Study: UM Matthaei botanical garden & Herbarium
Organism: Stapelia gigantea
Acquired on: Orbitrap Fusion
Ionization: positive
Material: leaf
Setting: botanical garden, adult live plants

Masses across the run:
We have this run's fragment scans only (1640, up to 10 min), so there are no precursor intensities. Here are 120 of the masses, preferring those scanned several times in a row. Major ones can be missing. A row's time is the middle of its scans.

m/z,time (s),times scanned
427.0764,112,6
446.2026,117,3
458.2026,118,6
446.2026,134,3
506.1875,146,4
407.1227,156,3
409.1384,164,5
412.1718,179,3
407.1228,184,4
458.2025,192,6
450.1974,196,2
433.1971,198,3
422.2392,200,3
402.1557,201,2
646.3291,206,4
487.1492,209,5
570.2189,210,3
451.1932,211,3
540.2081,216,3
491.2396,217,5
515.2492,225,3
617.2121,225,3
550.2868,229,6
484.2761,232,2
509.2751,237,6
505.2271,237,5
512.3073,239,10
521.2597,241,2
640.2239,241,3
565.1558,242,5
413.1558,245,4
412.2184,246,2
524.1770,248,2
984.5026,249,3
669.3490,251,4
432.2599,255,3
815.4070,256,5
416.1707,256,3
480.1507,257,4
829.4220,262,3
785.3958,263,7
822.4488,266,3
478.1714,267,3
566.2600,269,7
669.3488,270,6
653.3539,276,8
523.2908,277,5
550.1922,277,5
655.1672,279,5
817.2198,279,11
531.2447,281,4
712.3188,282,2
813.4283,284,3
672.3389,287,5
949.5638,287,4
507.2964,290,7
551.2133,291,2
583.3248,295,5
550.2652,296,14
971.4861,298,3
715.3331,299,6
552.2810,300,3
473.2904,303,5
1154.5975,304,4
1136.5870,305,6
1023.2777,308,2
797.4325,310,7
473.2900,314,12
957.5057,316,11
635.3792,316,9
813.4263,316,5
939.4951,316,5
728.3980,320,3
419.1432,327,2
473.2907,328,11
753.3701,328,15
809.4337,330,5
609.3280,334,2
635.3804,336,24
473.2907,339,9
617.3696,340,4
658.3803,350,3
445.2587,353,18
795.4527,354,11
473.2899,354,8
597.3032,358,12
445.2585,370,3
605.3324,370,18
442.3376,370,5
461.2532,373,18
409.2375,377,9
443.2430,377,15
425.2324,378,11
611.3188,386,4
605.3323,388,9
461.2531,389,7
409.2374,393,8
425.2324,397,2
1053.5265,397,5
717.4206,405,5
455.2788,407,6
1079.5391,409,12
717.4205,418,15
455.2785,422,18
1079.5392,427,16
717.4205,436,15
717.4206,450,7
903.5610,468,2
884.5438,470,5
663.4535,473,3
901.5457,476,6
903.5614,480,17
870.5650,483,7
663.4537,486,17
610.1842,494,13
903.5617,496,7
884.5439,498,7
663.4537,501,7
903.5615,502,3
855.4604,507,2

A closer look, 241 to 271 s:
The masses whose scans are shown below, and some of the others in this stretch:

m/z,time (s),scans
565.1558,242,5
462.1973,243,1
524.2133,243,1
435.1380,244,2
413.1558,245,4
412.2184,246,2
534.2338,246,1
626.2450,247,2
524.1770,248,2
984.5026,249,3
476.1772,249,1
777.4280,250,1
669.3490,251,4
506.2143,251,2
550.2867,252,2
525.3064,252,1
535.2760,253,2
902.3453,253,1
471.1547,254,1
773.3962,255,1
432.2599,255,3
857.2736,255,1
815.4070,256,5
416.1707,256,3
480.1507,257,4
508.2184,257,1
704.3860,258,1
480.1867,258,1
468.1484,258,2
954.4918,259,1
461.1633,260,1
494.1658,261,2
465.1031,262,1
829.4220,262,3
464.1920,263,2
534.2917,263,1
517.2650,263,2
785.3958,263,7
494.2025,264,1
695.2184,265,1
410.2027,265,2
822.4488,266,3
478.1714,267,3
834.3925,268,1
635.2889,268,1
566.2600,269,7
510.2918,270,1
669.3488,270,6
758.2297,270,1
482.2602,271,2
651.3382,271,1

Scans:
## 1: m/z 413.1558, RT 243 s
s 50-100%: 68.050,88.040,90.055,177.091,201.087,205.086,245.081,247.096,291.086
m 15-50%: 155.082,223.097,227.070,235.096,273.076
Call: By mass alone: 90.055 C3H8NO2+, 88.040 C3H6NO2+, 68.050 C4H6N+. Formula candidates: C18H25N2O9+ 0.47.

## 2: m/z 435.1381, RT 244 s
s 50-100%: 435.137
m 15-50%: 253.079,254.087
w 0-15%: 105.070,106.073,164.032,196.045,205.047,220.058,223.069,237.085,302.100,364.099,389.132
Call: Precursor loses CH2O2 to 389.132. By mass alone: 105.070 C8H9+.

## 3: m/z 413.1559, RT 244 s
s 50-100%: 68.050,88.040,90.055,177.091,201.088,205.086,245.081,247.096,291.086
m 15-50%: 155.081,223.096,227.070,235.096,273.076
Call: By mass alone: 90.055 C3H8NO2+, 88.040 C3H6NO2+, 68.050 C4H6N+. Formula candidates: C18H25N2O9+ 0.47; C19H29N2O4S2+ 0.12.

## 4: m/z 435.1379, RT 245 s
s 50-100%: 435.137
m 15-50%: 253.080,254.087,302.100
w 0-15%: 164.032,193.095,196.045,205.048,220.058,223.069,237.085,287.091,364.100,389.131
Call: Precursor loses CH2O2 to 389.131.

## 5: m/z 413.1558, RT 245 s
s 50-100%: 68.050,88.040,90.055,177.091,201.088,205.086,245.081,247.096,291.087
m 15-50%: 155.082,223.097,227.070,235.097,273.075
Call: By mass alone: 90.055 C3H8NO2+, 88.040 C3H6NO2+, 68.050 C4H6N+. Formula candidates: C18H25N2O9+ 0.47.

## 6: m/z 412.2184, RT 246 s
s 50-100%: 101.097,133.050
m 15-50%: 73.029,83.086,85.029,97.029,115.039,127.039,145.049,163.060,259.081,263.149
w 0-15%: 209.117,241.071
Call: Likely 3-Hexenylvicianoside, CCC=CCCOC1OC(COC2OCC(O)C(O)C2O)C(O)C(O)C1O or a close isomer (C17H30O10, [M+NH4]+). Estimated probability 0.71. Likely class: Fatty Acyls.
Peaks: 263.149 C12H23O6+ (C5H11NO4 lost) | 209.117 C12H17O3+ | 163.060 C6H11O5+ | 145.049 C6H9O4+ | 133.050 C5H9O4+ | 127.039 C6H7O3+ | 115.039 C5H7O3+ | 101.097 C6H13O+ | 97.029 C5H5O2+ | 85.029 C4H5O2+ | 83.086 C6H11+ | 73.029 C3H5O2+
Possible structures for C17H30O10 [M+NH4]+ (probability): 3-Hexenylvicianoside, CCC=CCCOC1OC(COC2OCC(O)C(O)C2O)C(O)C(O)C1O 38% | CCC=CCCOC1OC(COC2OC(CO)C(O)C2O)C(O)C(O)C1O 9% | CCC=CCCOC1OC(COC2OCC(O)(CO)C2O)C(O)C(O)C1O 4% | not listed 49%

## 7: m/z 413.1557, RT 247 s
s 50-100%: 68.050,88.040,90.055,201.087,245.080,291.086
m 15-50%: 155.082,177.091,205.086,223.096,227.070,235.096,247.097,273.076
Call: By mass alone: 155.082 C7H11N2O2+, 90.055 C3H8NO2+, 88.040 C3H6NO2+, 68.050 C4H6N+. Formula candidates: C18H25N2O9+ 0.44; C19H29N2O4S2+ 0.09.

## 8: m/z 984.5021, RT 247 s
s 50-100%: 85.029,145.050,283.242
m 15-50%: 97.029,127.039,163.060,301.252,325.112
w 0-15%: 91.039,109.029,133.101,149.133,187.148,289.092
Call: Likely formula C45H74O22 ([M+NH4]+, ion C45H78NO22+). Estimated probability 0.95. Likely class: Steroids and steroid derivatives.
Peaks: 325.112 C12H21O10+ | 301.252 C21H33O+ | 289.092 C12H17O8+ | 283.242 C21H31+ | 163.060 C6H11O5+ | 149.133 C11H17+ | 145.050 C6H9O4+ | 133.101 C10H13+ | 127.039 C6H7O3+ | 109.029 C6H5O2+ | 97.029 C5H5O2+ | 91.039 C3H7O3+ | 85.029 C4H5O2+

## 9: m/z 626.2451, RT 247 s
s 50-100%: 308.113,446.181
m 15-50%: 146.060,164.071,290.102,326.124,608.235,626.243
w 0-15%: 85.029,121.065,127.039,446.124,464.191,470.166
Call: Likely formula C29H39NO14 ([M+H]+, ion C29H40NO14+). Estimated probability 0.87.
Peaks: 626.243 C29H40NO14+ (precursor) | 608.235 C29H38NO13+ (H2O lost) | 470.166 C21H28NO11+ (C8H12O3 lost) | 464.191 C23H30NO9+ (C6H10O5 lost) | 446.181 C23H28NO8+ (C6H12O6 lost) | 326.124 C15H20NO7+ | 308.113 C15H18NO6+ | 290.102 C15H16NO5+ | 164.071 C9H10NO2+ | 146.060 C9H8NO+ | 127.039 C6H7O3+ | 121.065 C8H9O+ | 85.029 C4H5O2+

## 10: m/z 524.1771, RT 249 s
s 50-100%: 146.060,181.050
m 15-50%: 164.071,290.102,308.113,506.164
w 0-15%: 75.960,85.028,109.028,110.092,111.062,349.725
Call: Ion formula probably C24H30NO12+. Estimated probability 0.80.
Peaks: 506.164 C24H28NO11+ (H2O lost) | 308.113 C15H18NO6+ | 290.102 C15H16NO5+ | 181.050 C9H9O4+ | 164.071 C9H10NO2+ | 146.060 C9H8NO+ | 109.028 C6H5O2+ | 85.028 C4H5O2+

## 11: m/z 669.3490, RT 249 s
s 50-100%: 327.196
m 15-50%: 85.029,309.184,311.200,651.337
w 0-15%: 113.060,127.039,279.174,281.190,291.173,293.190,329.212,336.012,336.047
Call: Ion formula probably C34H53O13+. Estimated probability 0.74.
Peaks: 651.337 C34H51O12+ (H2O lost) | 329.212 C21H29O3+ | 327.196 C21H27O3+ | 311.200 C21H27O2+ | 309.184 C21H25O2+ | 293.190 C21H25O+ | 281.190 C20H25O+ | 279.174 C20H23O+ | 127.039 C6H7O3+ | 113.060 C6H9O2+ | 85.029 C4H5O2+
Possible structures for C34H52O13 [M+H]+ (probability): COC1CC(OC2CCC3(C)C(=CCC4(O)C3C(=O)C3OC(C)C5CCC4(O)C35C)C2)OC(C)C1OC1OC(CO)C(O)C(O)C1O 10% | not listed 90%

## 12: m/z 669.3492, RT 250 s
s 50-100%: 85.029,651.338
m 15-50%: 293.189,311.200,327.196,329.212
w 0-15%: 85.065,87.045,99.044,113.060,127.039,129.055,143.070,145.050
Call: Likely formula C34H52O13 ([M+H]+, ion C34H53O13+). Estimated probability 0.89. Likely class: Steroids and steroid derivatives.
Peaks: 651.338 C34H51O12+ (H2O lost) | 329.212 C21H29O3+ | 327.196 C21H27O3+ | 311.200 C21H27O2+ | 293.189 C21H25O+ | 145.050 C6H9O4+ | 143.070 C7H11O3+ | 129.055 C6H9O3+ | 127.039 C6H7O3+ | 113.060 C6H9O2+ | 99.044 C5H7O2+ | 87.045 C4H7O2+ | 85.065 C5H9O+ | 85.029 C4H5O2+

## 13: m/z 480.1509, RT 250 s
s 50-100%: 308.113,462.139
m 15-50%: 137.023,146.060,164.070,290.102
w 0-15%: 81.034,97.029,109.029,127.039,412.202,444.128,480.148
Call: Likely formula C22H25NO11 ([M+H]+, ion C22H26NO11+). Estimated probability 0.76.
Peaks: 480.148 C22H26NO11+ (precursor) | 462.139 C22H24NO10+ (H2O lost) | 308.113 C15H18NO6+ (C7H8O5 lost) | 290.102 C15H16NO5+ (C7H10O6 lost) | 164.070 C9H10NO2+ | 146.060 C9H8NO+ | 137.023 C7H5O3+

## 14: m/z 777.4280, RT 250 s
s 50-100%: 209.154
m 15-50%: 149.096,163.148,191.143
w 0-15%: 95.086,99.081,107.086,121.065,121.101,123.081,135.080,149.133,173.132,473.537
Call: By mass alone: 173.132 C13H17+, 163.148 C12H19+, 149.133 C11H17+.

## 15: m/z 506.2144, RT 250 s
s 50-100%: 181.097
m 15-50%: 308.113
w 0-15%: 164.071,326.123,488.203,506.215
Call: Precursor loses H2O to 488.203. Formula candidates: C24H32N3O9+ 0.18.

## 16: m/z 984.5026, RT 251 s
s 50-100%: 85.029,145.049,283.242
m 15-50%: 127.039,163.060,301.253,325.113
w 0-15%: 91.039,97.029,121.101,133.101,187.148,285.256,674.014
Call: Likely formula C45H74O22 ([M+NH4]+, ion C45H78NO22+). Estimated probability 0.95. Likely class: Steroids and steroid derivatives.
Peaks: 325.113 C12H21O10+ | 301.253 C21H33O+ | 283.242 C21H31+ | 163.060 C6H11O5+ | 145.049 C6H9O4+ | 133.101 C10H13+ | 127.039 C6H7O3+ | 121.101 C9H13+ | 97.029 C5H5O2+ | 91.039 C3H7O3+ | 85.029 C4H5O2+

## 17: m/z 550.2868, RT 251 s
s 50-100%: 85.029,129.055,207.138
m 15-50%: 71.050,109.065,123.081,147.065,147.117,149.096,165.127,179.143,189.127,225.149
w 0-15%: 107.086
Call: Likely formula C25H40O12 ([M+NH4]+, ion C25H44NO12+). Estimated probability 0.92.
Peaks: 225.149 C13H21O3+ | 207.138 C13H19O2+ | 189.127 C13H17O+ | 179.143 C12H19O+ | 165.127 C11H17O+ | 149.096 C10H13O+ | 147.117 C11H15+ | 147.065 C6H11O4+ | 129.055 C6H9O3+ | 123.081 C8H11O+ | 109.065 C7H9O+ | 107.086 C8H11+ | 85.029 C4H5O2+ | 71.050 C4H7O+

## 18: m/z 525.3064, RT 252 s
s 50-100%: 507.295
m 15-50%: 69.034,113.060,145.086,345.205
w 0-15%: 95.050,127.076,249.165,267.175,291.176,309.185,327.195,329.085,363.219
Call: Ion formula probably C28H45O9+. Estimated probability 0.88.
Peaks: 507.295 C28H43O8+ (H2O lost) | 345.205 C21H29O4+ (C7H16O5 lost) | 267.175 C19H23O+ | 145.086 C7H13O3+ | 127.076 C7H11O2+ | 113.060 C6H9O2+ | 95.050 C6H7O+ | 69.034 C4H5O+

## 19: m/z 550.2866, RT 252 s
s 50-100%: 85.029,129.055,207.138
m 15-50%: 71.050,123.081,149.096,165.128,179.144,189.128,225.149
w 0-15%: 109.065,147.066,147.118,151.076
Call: Likely formula C25H40O12 ([M+NH4]+, ion C25H44NO12+). Estimated probability 0.91.
Peaks: 225.149 C13H21O3+ | 207.138 C13H19O2+ | 189.128 C13H17O+ | 179.144 C12H19O+ | 165.128 C11H17O+ | 151.076 C9H11O2+ | 149.096 C10H13O+ | 147.118 C11H15+ | 147.066 C6H11O4+ | 129.055 C6H9O3+ | 123.081 C8H11O+ | 109.065 C7H9O+ | 85.029 C4H5O2+ | 71.050 C4H7O+

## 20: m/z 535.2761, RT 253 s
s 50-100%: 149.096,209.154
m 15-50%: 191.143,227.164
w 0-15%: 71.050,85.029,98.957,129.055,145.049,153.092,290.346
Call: The ion is C25H43O12+. Estimated probability 1.00. Likely class: Fatty Acyls.
Peaks: 227.164 C13H23O3+ | 209.154 C13H21O2+ | 191.143 C13H19O+ | 149.096 C10H13O+ | 129.055 C6H9O3+ | 85.029 C4H5O2+ | 71.050 C4H7O+

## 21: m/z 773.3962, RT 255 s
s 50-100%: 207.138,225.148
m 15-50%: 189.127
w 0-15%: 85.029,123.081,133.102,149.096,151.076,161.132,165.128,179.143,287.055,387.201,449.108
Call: The ion is C38H61O16+. Estimated probability 0.97.
Peaks: 387.201 C19H31O8+ | 287.055 C15H11O6+ | 225.148 C13H21O3+ | 207.138 C13H19O2+ | 189.127 C13H17O+

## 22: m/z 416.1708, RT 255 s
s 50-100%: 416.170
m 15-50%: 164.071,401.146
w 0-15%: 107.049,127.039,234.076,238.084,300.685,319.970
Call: Formula only (level 4): ion C22H26NO7+; adduct uncertain.
Peaks: 416.170 C22H26NO7+ (precursor) | 401.146 C21H23NO7+• | 238.084 C12H14O5+• | 164.071 C9H10NO2+

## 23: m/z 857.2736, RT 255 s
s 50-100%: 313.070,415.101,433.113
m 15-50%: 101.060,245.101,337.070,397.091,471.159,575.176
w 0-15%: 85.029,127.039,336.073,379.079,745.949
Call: By mass alone: 101.060 C5H9O2+, 85.029 C4H5O2+.

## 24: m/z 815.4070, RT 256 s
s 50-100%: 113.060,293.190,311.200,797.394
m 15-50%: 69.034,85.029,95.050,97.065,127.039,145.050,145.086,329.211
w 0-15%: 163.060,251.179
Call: Likely formula C40H62O17 ([M+H]+, ion C40H63O17+). Estimated probability 0.85. Likely class: Steroids and steroid derivatives.
Peaks: 797.394 C40H61O16+ (H2O lost) | 329.211 C21H29O3+ | 311.200 C21H27O2+ | 293.190 C21H25O+ | 251.179 C19H23+ | 163.060 C6H11O5+ | 145.086 C7H13O3+ | 145.050 C6H9O4+ | 127.039 C6H7O3+ | 113.060 C6H9O2+ | 97.065 C6H9O+ | 95.050 C6H7O+ | 85.029 C4H5O2+ | 69.034 C4H5O+

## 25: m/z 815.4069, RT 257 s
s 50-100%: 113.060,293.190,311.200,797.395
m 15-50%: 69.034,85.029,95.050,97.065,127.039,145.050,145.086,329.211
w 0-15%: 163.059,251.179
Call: Likely formula C40H62O17 ([M+H]+, ion C40H63O17+). Estimated probability 0.85. Likely class: Steroids and steroid derivatives.
Peaks: 797.395 C40H61O16+ (H2O lost) | 329.211 C21H29O3+ | 311.200 C21H27O2+ | 293.190 C21H25O+ | 251.179 C19H23+ | 163.059 C6H11O5+ | 145.086 C7H13O3+ | 145.050 C6H9O4+ | 127.039 C6H7O3+ | 113.060 C6H9O2+ | 97.065 C6H9O+ | 95.050 C6H7O+ | 85.029 C4H5O2+ | 69.034 C4H5O+

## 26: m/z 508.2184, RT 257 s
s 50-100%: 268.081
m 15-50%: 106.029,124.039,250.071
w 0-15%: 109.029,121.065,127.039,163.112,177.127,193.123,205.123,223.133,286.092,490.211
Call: The ion is C25H34NO10+. Estimated probability 0.95.
Peaks: 286.092 C12H16NO7+ | 268.081 C12H14NO6+ | 250.071 C12H12NO5+ | 223.133 C13H19O3+ | 205.123 C13H17O2+ | 193.123 C12H17O2+ | 177.127 C12H17O+ | 163.112 C11H15O+ | 127.039 C6H7O3+ | 124.039 C6H6NO2+ | 121.065 C8H9O+ | 109.029 C6H5O2+ | 106.029 C6H4NO+

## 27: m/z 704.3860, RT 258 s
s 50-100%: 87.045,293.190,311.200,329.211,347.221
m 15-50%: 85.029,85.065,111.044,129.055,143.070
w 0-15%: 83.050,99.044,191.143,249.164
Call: Likely formula C34H54O14 ([M+NH4]+, ion C34H58NO14+). Estimated probability 0.99.
Peaks: 347.221 C21H31O4+ | 329.211 C21H29O3+ | 311.200 C21H27O2+ | 293.190 C21H25O+ | 249.164 C19H21+ | 191.143 C13H19O+ | 143.070 C7H11O3+ | 129.055 C6H9O3+ | 111.044 C6H7O2+ | 99.044 C5H7O2+ | 87.045 C4H7O2+ | 85.065 C5H9O+ | 85.029 C4H5O2+ | 83.050 C5H7O+

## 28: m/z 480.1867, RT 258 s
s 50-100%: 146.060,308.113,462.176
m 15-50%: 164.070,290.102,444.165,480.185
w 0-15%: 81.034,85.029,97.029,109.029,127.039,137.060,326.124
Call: Likely formula C23H29NO10 ([M+H]+, ion C23H30NO10+). Estimated probability 0.85.
Peaks: 480.185 C23H30NO10+ (precursor) | 462.176 C23H28NO9+ (H2O lost) | 444.165 C23H26NO8+ (2 H2O lost) | 326.124 C15H20NO7+ (C8H10O3 lost) | 308.113 C15H18NO6+ (C8H12O4 lost) | 290.102 C15H16NO5+ (C8H14O5 lost) | 164.070 C9H10NO2+ | 146.060 C9H8NO+ | 137.060 C8H9O2+ | 127.039 C6H7O3+ | 109.029 C6H5O2+ | 97.029 C5H5O2+ | 85.029 C4H5O2+

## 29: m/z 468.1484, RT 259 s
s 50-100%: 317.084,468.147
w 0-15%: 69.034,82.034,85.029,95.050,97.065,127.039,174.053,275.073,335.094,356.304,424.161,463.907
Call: Likely formula C19H27NO11 ([M+Na]+, ion C19H27NNaO11+). Estimated probability 0.96.
Peaks: 468.147 C19H27NNaO11+ (precursor) | 335.094 C11H20NaO10+ (C8H7NO lost) | 317.084 C11H18NaO9+ (C8H9NO2 lost) | 275.073 C9H16NaO8+ (C10H11NO3 lost) | 174.053 C8H9NNaO2+ | 97.065 C6H9O+ | 95.050 C6H7O+ | 85.029 C4H5O2+

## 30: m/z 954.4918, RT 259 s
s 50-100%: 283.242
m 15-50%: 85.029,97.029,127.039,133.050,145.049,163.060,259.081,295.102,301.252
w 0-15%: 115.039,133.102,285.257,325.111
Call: Likely formula C44H72O21 ([M+NH4]+, ion C44H76NO21+). Estimated probability 0.72.
Peaks: 301.252 C21H33O+ | 295.102 C11H19O9+ | 285.257 C21H33+ | 283.242 C21H31+ | 259.081 C11H15O7+ | 163.060 C6H11O5+ | 145.049 C6H9O4+ | 133.102 C10H13+ | 133.050 C5H9O4+ | 127.039 C6H7O3+ | 115.039 C5H7O3+ | 97.029 C5H5O2+ | 85.029 C4H5O2+

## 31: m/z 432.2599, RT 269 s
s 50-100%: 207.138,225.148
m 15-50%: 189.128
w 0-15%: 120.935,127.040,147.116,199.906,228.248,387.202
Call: Ion formula probably C21H38NO8+. Estimated probability 0.85.
Peaks: 387.202 C19H31O8+ (C2H7N lost) | 225.148 C13H21O3+ | 207.138 C13H19O2+ | 189.128 C13H17O+

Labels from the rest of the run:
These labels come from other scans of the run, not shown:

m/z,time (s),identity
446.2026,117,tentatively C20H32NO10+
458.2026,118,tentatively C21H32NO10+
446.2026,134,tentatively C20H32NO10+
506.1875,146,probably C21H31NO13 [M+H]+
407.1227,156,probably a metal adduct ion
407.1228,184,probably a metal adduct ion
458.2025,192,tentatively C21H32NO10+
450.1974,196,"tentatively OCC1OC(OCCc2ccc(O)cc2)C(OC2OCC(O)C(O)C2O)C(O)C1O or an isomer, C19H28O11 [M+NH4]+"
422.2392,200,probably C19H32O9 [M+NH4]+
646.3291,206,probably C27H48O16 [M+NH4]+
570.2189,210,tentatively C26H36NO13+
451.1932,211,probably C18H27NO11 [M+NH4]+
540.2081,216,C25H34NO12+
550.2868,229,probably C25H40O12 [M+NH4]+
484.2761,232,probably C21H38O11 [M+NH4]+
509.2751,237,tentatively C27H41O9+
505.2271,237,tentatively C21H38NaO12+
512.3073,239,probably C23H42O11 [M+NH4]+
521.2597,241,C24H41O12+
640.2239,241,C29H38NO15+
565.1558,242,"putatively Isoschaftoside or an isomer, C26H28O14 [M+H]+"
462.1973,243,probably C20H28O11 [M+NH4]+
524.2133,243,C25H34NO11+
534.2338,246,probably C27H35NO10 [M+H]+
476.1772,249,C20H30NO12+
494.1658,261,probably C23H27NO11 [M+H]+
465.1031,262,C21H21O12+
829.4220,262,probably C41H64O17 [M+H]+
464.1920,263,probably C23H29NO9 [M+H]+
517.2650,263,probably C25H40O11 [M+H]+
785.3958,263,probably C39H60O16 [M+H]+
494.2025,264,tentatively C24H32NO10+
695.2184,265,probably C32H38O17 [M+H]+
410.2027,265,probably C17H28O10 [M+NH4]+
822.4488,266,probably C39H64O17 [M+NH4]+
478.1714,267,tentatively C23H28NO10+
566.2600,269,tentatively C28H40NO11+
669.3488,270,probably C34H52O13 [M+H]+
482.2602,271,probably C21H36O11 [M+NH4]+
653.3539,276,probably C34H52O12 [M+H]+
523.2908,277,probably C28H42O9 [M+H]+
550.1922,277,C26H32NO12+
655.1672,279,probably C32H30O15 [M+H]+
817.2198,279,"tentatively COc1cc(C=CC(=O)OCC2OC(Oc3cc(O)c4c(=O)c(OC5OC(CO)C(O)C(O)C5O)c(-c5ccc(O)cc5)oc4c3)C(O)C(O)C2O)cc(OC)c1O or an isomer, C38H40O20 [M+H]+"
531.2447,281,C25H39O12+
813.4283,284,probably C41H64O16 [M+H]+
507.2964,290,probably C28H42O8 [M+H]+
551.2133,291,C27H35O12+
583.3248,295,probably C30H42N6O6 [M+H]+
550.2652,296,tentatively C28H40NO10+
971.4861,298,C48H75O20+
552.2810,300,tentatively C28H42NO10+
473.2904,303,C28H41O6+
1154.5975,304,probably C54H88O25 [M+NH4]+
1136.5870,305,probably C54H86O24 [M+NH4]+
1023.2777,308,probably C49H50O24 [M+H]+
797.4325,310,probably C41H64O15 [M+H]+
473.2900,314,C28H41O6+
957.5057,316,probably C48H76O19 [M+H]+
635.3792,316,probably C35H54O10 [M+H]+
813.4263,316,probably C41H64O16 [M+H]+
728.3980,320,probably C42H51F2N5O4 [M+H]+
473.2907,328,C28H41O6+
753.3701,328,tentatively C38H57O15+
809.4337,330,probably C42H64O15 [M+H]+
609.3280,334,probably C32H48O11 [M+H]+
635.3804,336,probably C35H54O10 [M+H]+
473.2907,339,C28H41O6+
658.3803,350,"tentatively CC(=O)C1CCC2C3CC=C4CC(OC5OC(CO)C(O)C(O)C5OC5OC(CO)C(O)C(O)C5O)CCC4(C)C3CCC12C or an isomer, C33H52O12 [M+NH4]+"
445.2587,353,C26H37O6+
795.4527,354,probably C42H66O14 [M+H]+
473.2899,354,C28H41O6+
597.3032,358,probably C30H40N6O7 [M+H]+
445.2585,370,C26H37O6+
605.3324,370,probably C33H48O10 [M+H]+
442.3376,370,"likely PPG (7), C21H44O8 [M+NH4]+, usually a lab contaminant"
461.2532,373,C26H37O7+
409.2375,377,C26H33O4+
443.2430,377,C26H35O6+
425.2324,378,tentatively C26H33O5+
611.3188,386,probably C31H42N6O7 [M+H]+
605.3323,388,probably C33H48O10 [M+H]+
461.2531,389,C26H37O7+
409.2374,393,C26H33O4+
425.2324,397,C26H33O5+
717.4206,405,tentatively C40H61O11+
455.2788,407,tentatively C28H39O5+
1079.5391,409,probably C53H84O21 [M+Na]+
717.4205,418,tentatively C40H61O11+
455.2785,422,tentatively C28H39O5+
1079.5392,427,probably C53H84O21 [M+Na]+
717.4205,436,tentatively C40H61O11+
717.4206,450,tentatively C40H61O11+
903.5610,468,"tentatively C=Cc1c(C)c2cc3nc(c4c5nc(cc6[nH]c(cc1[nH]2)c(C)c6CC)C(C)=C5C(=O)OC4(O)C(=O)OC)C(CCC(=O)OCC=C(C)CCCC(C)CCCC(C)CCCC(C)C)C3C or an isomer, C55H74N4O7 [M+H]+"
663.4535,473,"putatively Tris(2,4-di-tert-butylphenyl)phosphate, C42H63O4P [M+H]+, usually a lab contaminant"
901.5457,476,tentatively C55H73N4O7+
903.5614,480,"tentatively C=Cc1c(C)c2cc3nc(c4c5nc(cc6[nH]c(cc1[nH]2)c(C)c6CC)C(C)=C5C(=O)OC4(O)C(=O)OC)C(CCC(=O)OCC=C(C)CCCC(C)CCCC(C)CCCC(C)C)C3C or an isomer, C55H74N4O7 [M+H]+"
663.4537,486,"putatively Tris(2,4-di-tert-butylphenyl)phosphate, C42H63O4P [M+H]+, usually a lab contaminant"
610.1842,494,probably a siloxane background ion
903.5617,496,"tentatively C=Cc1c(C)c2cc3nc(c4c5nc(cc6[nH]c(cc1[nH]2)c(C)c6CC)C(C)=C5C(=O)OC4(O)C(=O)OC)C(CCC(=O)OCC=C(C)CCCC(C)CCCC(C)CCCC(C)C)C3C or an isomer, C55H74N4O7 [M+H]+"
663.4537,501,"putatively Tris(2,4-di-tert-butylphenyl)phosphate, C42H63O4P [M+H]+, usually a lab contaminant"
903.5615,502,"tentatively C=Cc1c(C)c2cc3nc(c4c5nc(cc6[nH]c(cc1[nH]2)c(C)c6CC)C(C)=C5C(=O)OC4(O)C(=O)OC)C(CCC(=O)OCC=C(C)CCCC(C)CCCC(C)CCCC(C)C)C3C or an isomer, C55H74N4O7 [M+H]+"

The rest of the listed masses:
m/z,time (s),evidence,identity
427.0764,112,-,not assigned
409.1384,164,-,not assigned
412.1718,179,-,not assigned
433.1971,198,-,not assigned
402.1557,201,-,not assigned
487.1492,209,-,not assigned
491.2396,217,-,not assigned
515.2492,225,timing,probably [M+H-H2O]+ of the molecule that gives 550.2868 (C25H40O12)
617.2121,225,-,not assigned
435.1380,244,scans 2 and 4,not assigned
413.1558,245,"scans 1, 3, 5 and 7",not assigned
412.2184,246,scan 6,"likely 3-Hexenylvicianoside or an isomer, C17H30O10 [M+NH4]+"
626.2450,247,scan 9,probably C29H39NO14 [M+H]+
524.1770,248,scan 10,tentatively C24H30NO12+
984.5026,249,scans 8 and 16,probably C45H74O22 [M+NH4]+
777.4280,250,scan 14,not assigned
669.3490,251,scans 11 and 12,probably C34H52O13 [M+H]+
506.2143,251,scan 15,not assigned
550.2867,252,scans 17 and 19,probably C25H40O12 [M+NH4]+
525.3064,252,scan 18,tentatively C28H45O9+
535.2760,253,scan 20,C25H43O12+
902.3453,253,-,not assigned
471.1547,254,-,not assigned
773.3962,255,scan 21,C38H61O16+
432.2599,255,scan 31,tentatively C21H38NO8+
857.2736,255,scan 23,not assigned
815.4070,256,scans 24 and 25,probably C40H62O17 [M+H]+
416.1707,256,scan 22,C22H26NO7+
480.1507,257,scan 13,probably C22H25NO11 [M+H]+
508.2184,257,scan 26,C25H34NO10+
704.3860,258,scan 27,probably C34H54O14 [M+NH4]+
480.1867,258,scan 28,probably C23H29NO10 [M+H]+
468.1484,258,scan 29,probably C19H27NO11 [M+Na]+
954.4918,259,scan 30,probably C44H72O21 [M+NH4]+
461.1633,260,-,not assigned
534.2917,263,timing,probably [M+NH4]+ of the molecule that gives 517.2650 (C25H40O11)
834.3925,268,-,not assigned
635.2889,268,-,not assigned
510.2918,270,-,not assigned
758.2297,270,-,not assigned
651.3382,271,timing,probably [M+H-H2O]+ of the molecule that gives 669.3488 (C34H52O13)
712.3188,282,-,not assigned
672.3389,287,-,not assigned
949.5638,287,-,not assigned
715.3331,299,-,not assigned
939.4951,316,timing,probably [M+H-H2O]+ of the molecule that gives 957.5057 (C48H76O19)
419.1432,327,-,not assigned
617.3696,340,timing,probably [M+H-H2O]+ of the molecule that gives 635.3804 (C35H54O10)
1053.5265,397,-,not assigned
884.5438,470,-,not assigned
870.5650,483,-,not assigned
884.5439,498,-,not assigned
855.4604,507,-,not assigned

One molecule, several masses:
- At 229 s, 2 masses probably come from one molecule, C25H40O12: 550.2868 [M+NH4]+ and 515.2492 [M+H-H2O]+.
- At 263 s, 2 masses probably come from one molecule, C25H40O11: 517.2650 [M+H]+ and 534.2917 [M+NH4]+.
- At 270 s, 2 masses probably come from one molecule, C34H52O13: 669.3488 [M+H]+ and 651.3382 [M+H-H2O]+.
- At 316 s, 2 masses probably come from one molecule, C48H76O19: 957.5057 [M+H]+ and 939.4951 [M+H-H2O]+.
- At 336 s, 2 masses probably come from one molecule, C35H54O10: 635.3804 [M+H]+ and 617.3696 [M+H-H2O]+.